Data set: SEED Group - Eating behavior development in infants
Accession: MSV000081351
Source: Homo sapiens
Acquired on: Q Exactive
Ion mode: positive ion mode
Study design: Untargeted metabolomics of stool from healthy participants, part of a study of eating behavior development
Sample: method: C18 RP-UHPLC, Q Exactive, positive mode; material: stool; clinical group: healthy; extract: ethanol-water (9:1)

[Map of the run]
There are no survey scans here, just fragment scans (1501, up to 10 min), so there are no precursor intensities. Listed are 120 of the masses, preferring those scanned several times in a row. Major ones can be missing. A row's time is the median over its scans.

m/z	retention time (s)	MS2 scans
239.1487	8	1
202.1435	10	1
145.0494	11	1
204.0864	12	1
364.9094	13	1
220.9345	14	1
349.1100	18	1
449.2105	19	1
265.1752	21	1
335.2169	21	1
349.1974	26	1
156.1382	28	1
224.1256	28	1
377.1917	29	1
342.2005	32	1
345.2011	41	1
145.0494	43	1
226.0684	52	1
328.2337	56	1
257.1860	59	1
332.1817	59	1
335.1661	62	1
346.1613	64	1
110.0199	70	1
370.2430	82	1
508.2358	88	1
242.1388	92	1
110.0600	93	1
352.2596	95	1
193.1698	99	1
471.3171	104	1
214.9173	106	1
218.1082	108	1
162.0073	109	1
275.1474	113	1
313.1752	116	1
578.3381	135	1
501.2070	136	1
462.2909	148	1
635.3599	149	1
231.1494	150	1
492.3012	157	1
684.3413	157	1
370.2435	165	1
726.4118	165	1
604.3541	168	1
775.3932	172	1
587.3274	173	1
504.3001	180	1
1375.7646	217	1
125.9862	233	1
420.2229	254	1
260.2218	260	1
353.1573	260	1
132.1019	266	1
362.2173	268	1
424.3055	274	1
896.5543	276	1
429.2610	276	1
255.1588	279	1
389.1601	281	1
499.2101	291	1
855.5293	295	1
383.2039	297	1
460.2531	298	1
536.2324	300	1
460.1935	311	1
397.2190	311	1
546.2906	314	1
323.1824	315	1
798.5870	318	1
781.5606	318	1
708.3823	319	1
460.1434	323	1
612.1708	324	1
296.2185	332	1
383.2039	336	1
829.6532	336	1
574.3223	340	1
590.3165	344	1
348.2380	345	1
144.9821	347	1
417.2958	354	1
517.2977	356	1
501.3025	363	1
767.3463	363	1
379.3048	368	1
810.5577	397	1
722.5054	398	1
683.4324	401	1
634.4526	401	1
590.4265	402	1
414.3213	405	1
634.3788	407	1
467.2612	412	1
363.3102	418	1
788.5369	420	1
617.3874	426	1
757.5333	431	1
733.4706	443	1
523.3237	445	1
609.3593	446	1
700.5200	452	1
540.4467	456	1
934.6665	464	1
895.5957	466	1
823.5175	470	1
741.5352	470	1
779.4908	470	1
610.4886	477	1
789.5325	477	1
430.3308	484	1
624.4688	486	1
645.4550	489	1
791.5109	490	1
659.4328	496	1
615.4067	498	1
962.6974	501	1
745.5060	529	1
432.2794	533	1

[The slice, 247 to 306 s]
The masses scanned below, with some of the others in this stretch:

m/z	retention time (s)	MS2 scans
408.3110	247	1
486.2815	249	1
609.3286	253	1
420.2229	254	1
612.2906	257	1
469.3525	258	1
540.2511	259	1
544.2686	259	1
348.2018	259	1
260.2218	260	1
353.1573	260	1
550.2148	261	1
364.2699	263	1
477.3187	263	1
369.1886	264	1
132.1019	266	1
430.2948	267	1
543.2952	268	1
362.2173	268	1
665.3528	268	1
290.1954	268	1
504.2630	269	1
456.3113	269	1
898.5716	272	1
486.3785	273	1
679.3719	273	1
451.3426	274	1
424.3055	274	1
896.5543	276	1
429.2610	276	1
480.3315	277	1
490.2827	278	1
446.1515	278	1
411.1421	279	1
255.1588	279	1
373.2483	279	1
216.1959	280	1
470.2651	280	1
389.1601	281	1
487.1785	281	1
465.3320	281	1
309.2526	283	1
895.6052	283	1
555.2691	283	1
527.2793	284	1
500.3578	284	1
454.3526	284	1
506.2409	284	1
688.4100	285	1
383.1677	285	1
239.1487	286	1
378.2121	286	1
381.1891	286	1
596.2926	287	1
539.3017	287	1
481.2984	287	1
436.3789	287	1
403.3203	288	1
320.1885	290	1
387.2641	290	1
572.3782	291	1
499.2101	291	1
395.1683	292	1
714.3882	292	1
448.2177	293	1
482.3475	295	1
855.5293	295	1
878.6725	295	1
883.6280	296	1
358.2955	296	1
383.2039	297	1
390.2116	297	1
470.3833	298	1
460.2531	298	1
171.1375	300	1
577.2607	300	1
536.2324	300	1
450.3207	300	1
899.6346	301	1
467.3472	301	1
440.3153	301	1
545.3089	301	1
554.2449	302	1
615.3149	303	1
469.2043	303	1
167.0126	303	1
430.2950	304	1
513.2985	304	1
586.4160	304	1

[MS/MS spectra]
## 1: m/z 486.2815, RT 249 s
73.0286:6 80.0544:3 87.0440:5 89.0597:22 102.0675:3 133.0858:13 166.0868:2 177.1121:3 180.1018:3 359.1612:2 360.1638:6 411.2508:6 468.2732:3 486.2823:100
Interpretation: C26H41NNaO6+; most likely C26H41NO6 as [M+Na]+. No structure assigned. This ion alone may not settle the call. Confidence 0.78.
Peak formulas, by exact mass:
- 73.0286: C3H5O2+
- 87.0440: C4H7O2+
- 166.0868: C9H12NO2+
- 180.1018: C10H14NO2+
- 411.2508: C24H36NaO4+ (loss of C2H5NO2)
- 468.2732: C26H39NNaO5+ (loss of H2O)
- 486.2823: C26H41NNaO6+ precursor

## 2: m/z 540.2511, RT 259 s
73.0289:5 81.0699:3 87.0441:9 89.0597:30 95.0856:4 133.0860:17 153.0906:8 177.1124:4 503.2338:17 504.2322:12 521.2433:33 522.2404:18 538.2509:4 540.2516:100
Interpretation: Mass differences fit H2O to 522.2404. Low-mass fragments fit 95.0856 C7H11+, 89.0597 C4H9O2+, 87.0441 C4H7O2+, 81.0699 C6H9+, 73.0289 C3H5O2+. No confident formula. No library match.

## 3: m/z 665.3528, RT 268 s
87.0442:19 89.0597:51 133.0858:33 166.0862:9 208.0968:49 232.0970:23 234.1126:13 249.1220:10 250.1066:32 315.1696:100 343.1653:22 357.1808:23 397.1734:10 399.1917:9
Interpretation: Low-mass fragments fit 89.0597 C4H9O2+, 87.0442 C4H7O2+. No confident formula. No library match.

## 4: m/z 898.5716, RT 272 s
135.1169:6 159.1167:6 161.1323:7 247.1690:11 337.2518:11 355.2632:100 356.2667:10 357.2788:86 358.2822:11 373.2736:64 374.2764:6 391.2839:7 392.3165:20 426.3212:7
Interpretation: Low-mass fragments fit 161.1323 C12H17+, 159.1167 C12H15+, 135.1169 C10H15+. No confident formula. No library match.

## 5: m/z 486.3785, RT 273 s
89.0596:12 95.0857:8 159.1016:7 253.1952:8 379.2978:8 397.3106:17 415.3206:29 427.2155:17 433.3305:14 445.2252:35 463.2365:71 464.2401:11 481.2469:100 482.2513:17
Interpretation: C27H52NO6+; most likely C27H48O6 as [M+NH4]+. No structure assigned. Much of the strong signal is not assigned to this ion.

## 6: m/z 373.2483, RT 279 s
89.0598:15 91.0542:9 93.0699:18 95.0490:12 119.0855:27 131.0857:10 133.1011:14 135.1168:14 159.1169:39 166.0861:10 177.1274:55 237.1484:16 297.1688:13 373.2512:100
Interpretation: Low-mass fragments fit 159.1169 C12H15+, 135.1168 C10H15+, 131.0857 C10H11+, 119.0855 C9H11+, 95.0490 C6H7O+, 93.0699 C7H9+, 91.0542 C7H7+, 89.0598 C4H9O2+. No confident formula. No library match.

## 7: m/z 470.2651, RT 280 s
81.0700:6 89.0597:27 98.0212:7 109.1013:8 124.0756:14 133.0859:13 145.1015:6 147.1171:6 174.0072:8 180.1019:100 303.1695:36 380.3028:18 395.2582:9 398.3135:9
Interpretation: Low-mass fragments fit 147.1171 C11H15+, 145.1015 C11H13+, 124.0756 C7H10NO+, 109.1013 C8H13+, 89.0597 C4H9O2+, 81.0700 C6H9+. No confident formula. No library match.

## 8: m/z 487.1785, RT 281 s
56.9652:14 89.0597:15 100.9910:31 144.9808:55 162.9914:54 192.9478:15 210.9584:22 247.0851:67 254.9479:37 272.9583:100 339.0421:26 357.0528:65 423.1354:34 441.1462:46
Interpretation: Low-mass fragments fit 89.0597 C4H9O2+. No confident formula. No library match.

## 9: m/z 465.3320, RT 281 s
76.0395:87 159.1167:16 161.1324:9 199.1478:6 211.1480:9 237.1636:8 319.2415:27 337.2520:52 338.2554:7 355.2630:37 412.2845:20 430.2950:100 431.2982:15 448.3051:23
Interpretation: C26H45N2O5+; most likely C26H41NO5 as [M+NH4]+. No structure assigned. Confidence 0.99. Class: Steroids and steroid derivatives.
Peak formulas, by exact mass:
- 76.0395: C2H6NO2+
- 159.1167: C12H15+
- 161.1324: C12H17+
- 199.1478: C15H19+
- 211.1480: C16H19+
- 237.1636: C18H21+
- 319.2415: C24H31+
- 337.2520: C24H33O+
- 355.2630: C24H35O2+
- 412.2845: C26H38NO3+ (loss of 2 H2O + NH3)
- 430.2950: C26H40NO4+ (loss of H2O + NH3)
- 448.3051: C26H42NO5+ (loss of NH3)
Possible structures for C26H41NO5 [M+NH4]+ (probability):
- 7-oxo-glycolithocholate, CC(CCC(=O)NCC(=O)O)C1CCC2C3C(=O)CC4CC(O)CCC4(C)C3CCC12C 0.47
- not listed 0.53

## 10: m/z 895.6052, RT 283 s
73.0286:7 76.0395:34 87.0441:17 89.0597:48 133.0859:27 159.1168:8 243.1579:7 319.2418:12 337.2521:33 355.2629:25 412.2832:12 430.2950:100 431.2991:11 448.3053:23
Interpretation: Elutes with scan 9, and the two masses fit one molecule, C26H41NO5, as [M+NH4]+ there and [2M+H]+ here. That would make the ion C52H83N2O10+.
Peak formulas, by exact mass:
- 73.0286: C3H5O2+
- 76.0395: C2H6NO2+
- 87.0441: C4H7O2+
- 159.1168: C12H15+
- 243.1579: C13H23O4+
- 319.2418: C24H31+
- 337.2521: C24H33O+
- 355.2629: C24H35O2+
- 412.2832: C26H38NO3+
- 430.2950: C26H40NO4+
- 448.3053: C26H42NO5+

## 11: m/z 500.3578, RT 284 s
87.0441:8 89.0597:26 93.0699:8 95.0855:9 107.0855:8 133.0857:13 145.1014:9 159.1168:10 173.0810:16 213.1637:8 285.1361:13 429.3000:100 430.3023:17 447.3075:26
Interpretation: C27H50NO7+; most likely C27H46O7 as [M+NH4]+. No structure assigned. Confidence 0.94.
Peak formulas, by exact mass:
- 87.0441: C4H7O2+
- 93.0699: C7H9+
- 95.0855: C7H11+
- 107.0855: C8H11+
- 145.1014: C11H13+
- 159.1168: C12H15+
- 173.0810: C8H13O4+
- 213.1637: C16H21+
- 429.3000: C27H41O4+

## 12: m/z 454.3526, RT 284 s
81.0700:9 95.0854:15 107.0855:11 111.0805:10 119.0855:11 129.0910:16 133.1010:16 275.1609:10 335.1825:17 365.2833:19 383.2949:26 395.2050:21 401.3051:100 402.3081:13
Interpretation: C26H48NO5+; most likely C26H44O5 as [M+NH4]+. No structure assigned. Confidence 0.92.
Peak formulas, by exact mass:
- 81.0700: C6H9+
- 95.0854: C7H11+
- 107.0855: C8H11+
- 111.0805: C7H11O+
- 119.0855: C9H11+
- 129.0910: C7H13O2+
- 365.2833: C26H37O+
- 383.2949: C26H39O2+
- 401.3051: C26H41O3+ (loss of 2 H2O + NH3)

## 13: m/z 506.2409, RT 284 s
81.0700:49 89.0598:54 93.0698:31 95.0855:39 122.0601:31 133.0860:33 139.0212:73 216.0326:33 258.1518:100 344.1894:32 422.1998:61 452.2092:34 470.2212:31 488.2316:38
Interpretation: Ion formula probably C23H40NO9S+. Confidence 0.63.
Peak formulas, by exact mass:
- 81.0700: C6H9+
- 89.0598: C4H9O2+
- 93.0698: C7H9+
- 95.0855: C7H11+
- 122.0601: C7H8NO+
- 139.0212: C7H7OS+
- 216.0326: C8H10NO4S+
- 258.1518: C13H24NO2S+
- 344.1894: C17H30NO4S+
- 422.1998: C22H32NO5S+
- 452.2092: C23H34NO6S+ (loss of 3 H2O)
- 470.2212: C23H36NO7S+ (loss of 2 H2O)
- 488.2316: C23H38NO8S+ (loss of H2O)

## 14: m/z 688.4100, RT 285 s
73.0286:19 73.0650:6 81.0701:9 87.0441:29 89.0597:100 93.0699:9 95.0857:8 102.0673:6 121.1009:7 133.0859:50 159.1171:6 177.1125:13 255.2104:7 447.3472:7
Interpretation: Low-mass fragments fit 159.1171 C12H15+, 121.1009 C9H13+, 95.0857 C7H11+, 93.0699 C7H9+, 89.0597 C4H9O2+, 87.0441 C4H7O2+, 81.0701 C6H9+, 73.0650 C4H9O+, 73.0286 C3H5O2+. Ranked ion formulas (unconfirmed): C31H62NO15+ 0.39. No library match.

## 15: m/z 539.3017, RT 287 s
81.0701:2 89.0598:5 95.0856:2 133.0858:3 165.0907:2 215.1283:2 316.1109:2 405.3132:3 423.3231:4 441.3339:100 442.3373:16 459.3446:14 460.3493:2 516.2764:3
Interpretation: C27H48NaO7S+; most likely C27H48O7S as [M+Na]+. No structure assigned. Confidence 0.97.
Peak formulas, by exact mass:
- 441.3339: C27H46NaO3+ (loss of H2O4S)
- 459.3446: C27H48NaO4+ (loss of SO3)

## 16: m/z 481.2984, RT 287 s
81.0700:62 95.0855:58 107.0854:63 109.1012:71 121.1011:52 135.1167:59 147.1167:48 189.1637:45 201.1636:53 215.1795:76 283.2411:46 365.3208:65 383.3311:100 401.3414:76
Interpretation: The ion is C27H45O5S+. Confidence 0.95. Class: Steroids and steroid derivatives.
Peak formulas, by exact mass:
- 81.0700: C6H9+
- 95.0855: C7H11+
- 107.0854: C8H11+
- 109.1012: C8H13+
- 121.1011: C9H13+
- 135.1167: C10H15+
- 147.1167: C11H15+
- 189.1637: C14H21+
- 201.1636: C15H21+
- 215.1795: C16H23+
- 283.2411: C21H31+
- 383.3311: C27H43O+ (loss of H2O4S)
- 401.3414: C27H45O2+ (loss of SO3)

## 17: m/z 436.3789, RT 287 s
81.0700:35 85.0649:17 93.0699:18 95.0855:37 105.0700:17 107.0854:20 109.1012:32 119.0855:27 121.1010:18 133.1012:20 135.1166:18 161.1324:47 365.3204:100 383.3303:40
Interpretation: Level 3: related to the [M+NH4]+ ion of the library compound, CCC1C(O)C2C(CC(O)C3(C)C(C(C)CC(C)C(=O)O)CCC23)C2(C)CCC(O)CC12, with -O2 (-31.9898 Da). That gives C27H46O3 ([M+NH4]+). The scaffold is a hypothesis.
Peak formulas, by exact mass:
- 81.0700: C6H9+
- 93.0699: C7H9+
- 95.0855: C7H11+
- 105.0700: C8H9+
- 107.0854: C8H11+
- 109.1012: C8H13+
- 119.0855: C9H11+
- 121.1010: C9H13+
- 135.1166: C10H15+
- 161.1324: C12H17+
- 365.3204: C27H41+
- 383.3303: C27H43O+ (loss of 2 H2O + NH3)

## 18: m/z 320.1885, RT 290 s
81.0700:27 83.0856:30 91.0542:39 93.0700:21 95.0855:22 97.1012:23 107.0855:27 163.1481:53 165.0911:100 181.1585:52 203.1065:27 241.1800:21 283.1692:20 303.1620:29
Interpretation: Mass differences fit NH3 to 303.1620. Ranked ion formulas (unconfirmed): C15H30NO4S+ 0.86. The first would be C15H29NO4S as [M+H]+. If C15H30NO4S+: fragments: 303.1620 C15H27O4S+, 241.1800 C14H25O3+, 181.1585 C12H21O+, 165.0911 C10H13O2+, 163.1481 C12H19+, 107.0855 C8H11+, 97.1012 C7H13+, 95.0855 C7H11+, 93.0700 C7H9+, 91.0542 C7H7+, 83.0856 C6H11+, 81.0700 C6H9+. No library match.

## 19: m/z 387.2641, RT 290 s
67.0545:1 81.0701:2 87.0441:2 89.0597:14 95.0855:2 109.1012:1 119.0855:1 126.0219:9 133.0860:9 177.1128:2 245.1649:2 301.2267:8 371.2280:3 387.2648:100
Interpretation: Low-mass fragments fit 119.0855 C9H11+, 109.1012 C8H13+, 95.0855 C7H11+, 89.0597 C4H9O2+, 87.0441 C4H7O2+, 81.0701 C6H9+, 67.0545 C5H7+. No confident formula. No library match.

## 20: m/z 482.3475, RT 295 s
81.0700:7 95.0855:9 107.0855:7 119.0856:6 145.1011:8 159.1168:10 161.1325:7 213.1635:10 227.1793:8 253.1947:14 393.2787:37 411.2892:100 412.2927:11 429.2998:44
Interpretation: Level 3: related to the [M+NH4]+ ion of trihydroxycholestanoic acid, CC(CCCC(C)C1CCC2C3C(O)CC4CC(O)CCC4(C)C3CC(O)C12C)C(=O)O, with +O -H2 (+13.9793 Da). Formula C27H44O6, [M+NH4]+. Probably CH2 oxidized to a carbonyl; the site is not known. The link is tentative.
Peak formulas, by exact mass:
- 81.0700: C6H9+
- 95.0855: C7H11+
- 107.0855: C8H11+
- 119.0856: C9H11+
- 145.1011: C11H13+
- 159.1168: C12H15+
- 161.1325: C12H17+
- 213.1635: C16H21+
- 227.1793: C17H23+
- 253.1947: C19H25+
- 393.2787: C27H37O2+
- 411.2892: C27H39O3+
- 429.2998: C27H41O4+ (loss of 2 H2O + NH3)

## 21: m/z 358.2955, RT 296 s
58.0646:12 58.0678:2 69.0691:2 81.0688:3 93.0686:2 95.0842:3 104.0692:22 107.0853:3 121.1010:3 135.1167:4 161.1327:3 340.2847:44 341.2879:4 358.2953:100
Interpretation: The ion is C20H40NO4+. Confidence 0.92.
Peak formulas, by exact mass:
- 58.0646: C3H8N+
- 69.0691: C5H9+
- 107.0853: C8H11+
- 121.1010: C9H13+
- 135.1167: C10H15+
- 161.1327: C12H17+
- 340.2847: C20H38NO3+ (loss of H2O)
- 358.2953: C20H40NO4+ precursor

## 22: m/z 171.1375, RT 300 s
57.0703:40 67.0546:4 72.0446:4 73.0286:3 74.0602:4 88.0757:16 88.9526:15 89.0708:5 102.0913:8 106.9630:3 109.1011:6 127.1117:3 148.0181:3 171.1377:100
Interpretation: The ion is C10H19O2+. Confidence 0.93.
Peak formulas, by exact mass:
- 57.0703: C4H9+
- 67.0546: C5H7+
- 73.0286: C3H5O2+ (loss of C7H14)
- 109.1011: C8H13+ (loss of C2H6O2)
- 127.1117: C8H15O+ (loss of C2H4O)
- 171.1377: C10H19O2+ precursor

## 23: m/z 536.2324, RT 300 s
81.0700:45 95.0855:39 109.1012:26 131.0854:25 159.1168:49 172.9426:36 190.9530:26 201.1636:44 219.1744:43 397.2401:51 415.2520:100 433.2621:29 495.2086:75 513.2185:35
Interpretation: Low-mass fragments fit 159.1168 C12H15+, 131.0854 C10H11+, 109.1012 C8H13+, 95.0855 C7H11+, 81.0700 C6H9+. No confident formula. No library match.

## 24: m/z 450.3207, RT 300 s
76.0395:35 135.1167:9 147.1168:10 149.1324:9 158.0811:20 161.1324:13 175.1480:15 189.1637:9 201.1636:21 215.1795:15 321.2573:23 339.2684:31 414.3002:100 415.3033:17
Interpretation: Glycoursodeoxycholic acid, C26H43NO5, [M+H]+, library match (level 2). SMILES CC(CCC(=O)NCC(=O)O)C1CCC2C3C(O)CC4CC(O)CCC4(C)C3CCC12C Regioisomers cannot be ruled out by MS2.
Peak formulas, by exact mass:
- 76.0395: C2H6NO2+
- 135.1167: C10H15+
- 147.1168: C11H15+
- 149.1324: C11H17+
- 158.0811: C7H12NO3+ from *C(C)CCC(=O)NCC(=O)O
- 161.1324: C12H17+
- 175.1480: C13H19+
- 189.1637: C14H21+
- 201.1636: C15H21+
- 215.1795: C16H23+
- 321.2573: C24H33+
- 339.2684: C24H35O+
- 414.3002: C26H40NO3+ (loss of 2 H2O)

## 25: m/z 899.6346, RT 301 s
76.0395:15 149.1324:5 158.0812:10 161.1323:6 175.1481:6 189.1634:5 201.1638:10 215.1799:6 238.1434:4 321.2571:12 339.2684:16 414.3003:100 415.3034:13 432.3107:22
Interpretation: Comes out with scan 24, and the two masses fit one molecule, C26H43NO5, as [M+H]+ there and [2M+H]+ here. The ion is then C52H87N2O10+.
Peak formulas, by exact mass:
- 76.0395: C2H6NO2+
- 149.1324: C11H17+
- 158.0812: C7H12NO3+
- 161.1323: C12H17+
- 175.1481: C13H19+
- 189.1634: C14H21+
- 201.1638: C15H21+
- 215.1799: C16H23+
- 238.1434: C13H20NO3+
- 321.2571: C24H33+
- 339.2684: C24H35O+
- 414.3003: C26H40NO3+
- 432.3107: C26H42NO4+

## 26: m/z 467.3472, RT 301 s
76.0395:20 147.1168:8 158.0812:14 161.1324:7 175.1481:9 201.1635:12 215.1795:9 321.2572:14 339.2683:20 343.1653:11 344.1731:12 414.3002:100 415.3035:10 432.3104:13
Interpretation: Comes out with scan 24, and the two masses fit one molecule, C26H43NO5, as [M+H]+ there and [M+NH4]+ here. Likely Glycoursodeoxycholic acid, CC(CCC(=O)NCC(=O)O)C1CCC2C3C(O)CC4CC(O)CCC4(C)C3CCC12C or a close isomer (C26H43NO5, [M+NH4]+). Confidence 0.82. Class: Steroids and steroid derivatives.
Peak formulas, by exact mass:
- 76.0395: C2H6NO2+
- 147.1168: C11H15+
- 158.0812: C7H12NO3+
- 161.1324: C12H17+
- 175.1481: C13H19+
- 201.1635: C15H21+
- 215.1795: C16H23+
- 321.2572: C24H33+
- 339.2683: C24H35O+
- 414.3002: C26H40NO3+ (loss of 2 H2O + NH3)
- 432.3104: C26H42NO4+ (loss of H2O + NH3)

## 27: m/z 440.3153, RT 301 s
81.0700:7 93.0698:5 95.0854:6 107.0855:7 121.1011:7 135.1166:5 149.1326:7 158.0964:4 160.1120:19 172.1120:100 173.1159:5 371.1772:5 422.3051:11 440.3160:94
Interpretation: The ion is C28H42NO3+. Confidence 0.98.
Peak formulas, by exact mass:
- 81.0700: C6H9+
- 93.0698: C7H9+
- 95.0854: C7H11+
- 107.0855: C8H11+
- 121.1011: C9H13+
- 135.1166: C10H15+
- 149.1326: C11H17+
- 160.1120: C11H14N+
- 172.1120: C12H14N+
- 422.3051: C28H40NO2+ (loss of H2O)
- 440.3160: C28H42NO3+ precursor

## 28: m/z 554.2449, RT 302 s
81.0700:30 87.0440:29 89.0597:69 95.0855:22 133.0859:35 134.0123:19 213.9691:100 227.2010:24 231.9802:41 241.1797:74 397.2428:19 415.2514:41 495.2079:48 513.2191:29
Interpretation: Low-mass fragments fit 95.0855 C7H11+, 89.0597 C4H9O2+, 87.0440 C4H7O2+, 81.0700 C6H9+. No confident formula. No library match.

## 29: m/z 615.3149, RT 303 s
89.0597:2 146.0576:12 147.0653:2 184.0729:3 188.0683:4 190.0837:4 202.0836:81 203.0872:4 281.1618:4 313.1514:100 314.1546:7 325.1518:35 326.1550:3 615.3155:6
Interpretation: Likely Urobilinogen, CCC1=C(C)C(Cc2[nH]c(Cc3[nH]c(CC4NC(=O)C(C)=C4CC)c(C)c3CCC(=O)O)c(CCC(=O)O)c2C)NC1=O (C33H44N4O6, [M+Na]+). Confidence 0.74.
Peak formulas, by exact mass:
- 146.0576: C7H9NNaO+
- 188.0683: C9H11NNaO2+
- 190.0837: C9H13NNaO2+
- 202.0836: C10H13NNaO2+
- 615.3155: C33H44N4NaO6+ precursor
Possible structures for C33H44N4O6 [M+Na]+ (probability):
- Urobilinogen, CCC1=C(C)C(Cc2[nH]c(Cc3[nH]c(CC4NC(=O)C(C)=C4CC)c(C)c3CCC(=O)O)c(CCC(=O)O)c2C)NC1=O 0.74
- CCC1=C(C)C(Cc2[nH]c(Cc3[nH]c(CC4NC(=O)C(CC)=C4C)c(C)c3CCC(=O)O)c(CCC(=O)O)c2C)NC1=O 0.08
- not listed 0.18

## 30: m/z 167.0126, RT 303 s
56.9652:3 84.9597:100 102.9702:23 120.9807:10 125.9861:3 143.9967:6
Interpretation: Reads as inorganic or metal-containing ion. Confidence 0.80.

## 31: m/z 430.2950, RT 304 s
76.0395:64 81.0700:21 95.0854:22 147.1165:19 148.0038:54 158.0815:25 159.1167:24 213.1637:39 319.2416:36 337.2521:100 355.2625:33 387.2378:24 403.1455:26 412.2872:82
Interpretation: Mass differences fit C2H5NO2 to 355.2625. Low-mass fragments fit 159.1167 C12H15+, 158.0815 C7H12NO3+, 147.1165 C11H15+, 95.0854 C7H11+, 81.0700 C6H9+, 76.0395 C2H6NO2+. No confident formula. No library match.

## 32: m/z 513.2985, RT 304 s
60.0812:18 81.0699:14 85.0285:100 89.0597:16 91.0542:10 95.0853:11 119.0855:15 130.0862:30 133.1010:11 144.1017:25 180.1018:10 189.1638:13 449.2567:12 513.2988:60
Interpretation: Low-mass fragments fit 144.1017 C7H14NO2+, 130.0862 C6H12NO2+, 119.0855 C9H11+, 95.0853 C7H11+, 91.0542 C7H7+, 89.0597 C4H9O2+, 85.0285 C4H5O2+, 81.0699 C6H9+, 60.0812 C3H10N+. No confident formula. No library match.

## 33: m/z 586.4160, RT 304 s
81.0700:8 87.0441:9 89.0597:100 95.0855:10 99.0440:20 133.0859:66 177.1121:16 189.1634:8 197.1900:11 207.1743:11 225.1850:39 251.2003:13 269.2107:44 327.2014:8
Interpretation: C28H60NO11+; most likely C28H56O11 as [M+NH4]+. No structure assigned. Confidence 0.78.
Peak formulas, by exact mass:
- 81.0700: C6H9+
- 87.0441: C4H7O2+
- 89.0597: C4H9O2+
- 95.0855: C7H11+
- 99.0440: C5H7O2+
- 177.1121: C8H17O4+
- 189.1634: C14H21+
- 197.1900: C13H25O+
- 207.1743: C14H23O+
- 225.1850: C14H25O2+
- 251.2003: C16H27O2+
- 269.2107: C16H29O3+
- 327.2014: C14H31O8+

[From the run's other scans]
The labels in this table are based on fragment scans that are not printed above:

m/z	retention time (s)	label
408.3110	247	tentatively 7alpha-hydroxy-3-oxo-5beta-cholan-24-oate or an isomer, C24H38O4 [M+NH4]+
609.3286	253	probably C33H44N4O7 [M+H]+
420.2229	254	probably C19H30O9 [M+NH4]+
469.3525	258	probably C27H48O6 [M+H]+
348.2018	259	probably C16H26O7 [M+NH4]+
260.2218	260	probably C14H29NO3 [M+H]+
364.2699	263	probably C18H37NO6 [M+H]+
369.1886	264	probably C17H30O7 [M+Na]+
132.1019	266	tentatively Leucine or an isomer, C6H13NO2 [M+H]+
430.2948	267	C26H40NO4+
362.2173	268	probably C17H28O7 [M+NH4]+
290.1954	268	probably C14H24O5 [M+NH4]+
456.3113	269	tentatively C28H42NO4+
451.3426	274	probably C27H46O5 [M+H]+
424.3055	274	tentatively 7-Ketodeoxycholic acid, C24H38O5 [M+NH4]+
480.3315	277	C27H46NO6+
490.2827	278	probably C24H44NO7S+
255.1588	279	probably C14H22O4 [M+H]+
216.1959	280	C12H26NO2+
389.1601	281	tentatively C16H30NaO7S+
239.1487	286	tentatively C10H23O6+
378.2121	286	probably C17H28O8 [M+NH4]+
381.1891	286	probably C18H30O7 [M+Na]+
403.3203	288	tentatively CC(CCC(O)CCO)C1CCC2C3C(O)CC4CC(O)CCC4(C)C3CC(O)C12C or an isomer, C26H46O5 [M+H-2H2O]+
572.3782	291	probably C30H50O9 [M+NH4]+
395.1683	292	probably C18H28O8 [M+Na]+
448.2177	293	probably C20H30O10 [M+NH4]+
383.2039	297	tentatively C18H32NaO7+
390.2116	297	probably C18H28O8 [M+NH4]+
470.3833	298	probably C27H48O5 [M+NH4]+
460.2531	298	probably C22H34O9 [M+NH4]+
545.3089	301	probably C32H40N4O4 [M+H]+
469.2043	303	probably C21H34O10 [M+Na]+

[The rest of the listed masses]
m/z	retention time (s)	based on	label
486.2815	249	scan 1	probably C26H41NO6 [M+Na]+
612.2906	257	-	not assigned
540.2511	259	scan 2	not assigned
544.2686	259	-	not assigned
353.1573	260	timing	probably [M+Na]+ of the molecule that gives 348.2018 (C16H26O7)
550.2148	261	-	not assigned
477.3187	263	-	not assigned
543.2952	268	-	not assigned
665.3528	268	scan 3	not assigned
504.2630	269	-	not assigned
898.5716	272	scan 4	not assigned
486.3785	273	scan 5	probably C27H48O6 [M+NH4]+ (the spectrum may be mixed)
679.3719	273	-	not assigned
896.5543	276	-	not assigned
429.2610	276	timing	probably [M+Na]+ of the molecule that gives 424.3055 (tentatively 7-Ketodeoxycholic acid)
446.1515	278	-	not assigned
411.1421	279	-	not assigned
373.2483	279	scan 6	not assigned
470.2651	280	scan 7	not assigned
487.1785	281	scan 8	not assigned
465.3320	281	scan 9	probably C26H41NO5 [M+NH4]+
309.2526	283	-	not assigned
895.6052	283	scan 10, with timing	probably [2M+H]+ of the molecule that gives 465.3320 (C26H41NO5)
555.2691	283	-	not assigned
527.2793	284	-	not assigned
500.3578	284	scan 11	probably C27H46O7 [M+NH4]+
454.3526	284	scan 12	probably C26H44O5 [M+NH4]+
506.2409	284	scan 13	tentatively C23H40NO9S+
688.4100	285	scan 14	not assigned
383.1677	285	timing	probably [M+Na]+ of the molecule that gives 378.2121 (C17H28O8)
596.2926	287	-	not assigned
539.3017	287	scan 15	probably C27H48O7S [M+Na]+
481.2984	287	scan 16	C27H45O5S+
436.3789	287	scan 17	probably C27H46O3 [M+NH4]+
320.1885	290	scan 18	not assigned
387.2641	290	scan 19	not assigned
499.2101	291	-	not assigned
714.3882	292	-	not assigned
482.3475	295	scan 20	probably C27H44O6 [M+NH4]+
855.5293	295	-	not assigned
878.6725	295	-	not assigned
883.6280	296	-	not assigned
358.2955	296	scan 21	C20H40NO4+
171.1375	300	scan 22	C10H19O2+
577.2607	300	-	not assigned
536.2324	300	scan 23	not assigned
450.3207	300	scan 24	putatively Glycoursodeoxycholic acid, C26H43NO5 [M+H]+
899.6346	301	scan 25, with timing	probably [2M+H]+ of the molecule that gives 450.3207 (putatively Glycoursodeoxycholic acid)
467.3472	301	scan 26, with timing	probably [M+NH4]+ of the molecule that gives 450.3207 (putatively Glycoursodeoxycholic acid)
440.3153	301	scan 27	C28H42NO3+
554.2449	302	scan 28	not assigned
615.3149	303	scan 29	likely Urobilinogen, C33H44N4O6 [M+Na]+
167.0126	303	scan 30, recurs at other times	probably an inorganic or metal-containing ion (perhaps background, or a peak's tail)
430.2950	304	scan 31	not assigned
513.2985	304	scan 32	not assigned
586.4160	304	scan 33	probably C28H56O11 [M+NH4]+

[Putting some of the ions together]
- At 259 s, 2 masses probably come from one molecule, C16H26O7: 348.2018 [M+NH4]+ and 353.1573 [M+Na]+.
- At 274 s, 2 masses probably come from one molecule, tentatively 7-Ketodeoxycholic acid (C24H38O5): 424.3055 [M+NH4]+ and 429.2610 [M+Na]+.
- At 281 s, 2 masses probably come from one molecule, C26H41NO5: 465.3320 [M+NH4]+ and 895.6052 [2M+H]+.
- At 286 s, 2 masses probably come from one molecule, C17H28O8: 378.2121 [M+NH4]+ and 383.1677 [M+Na]+.
- At 300 s, 3 masses probably come from one molecule, putatively Glycoursodeoxycholic acid (C26H43NO5): 450.3207 [M+H]+, 467.3472 [M+NH4]+ and 899.6346 [2M+H]+.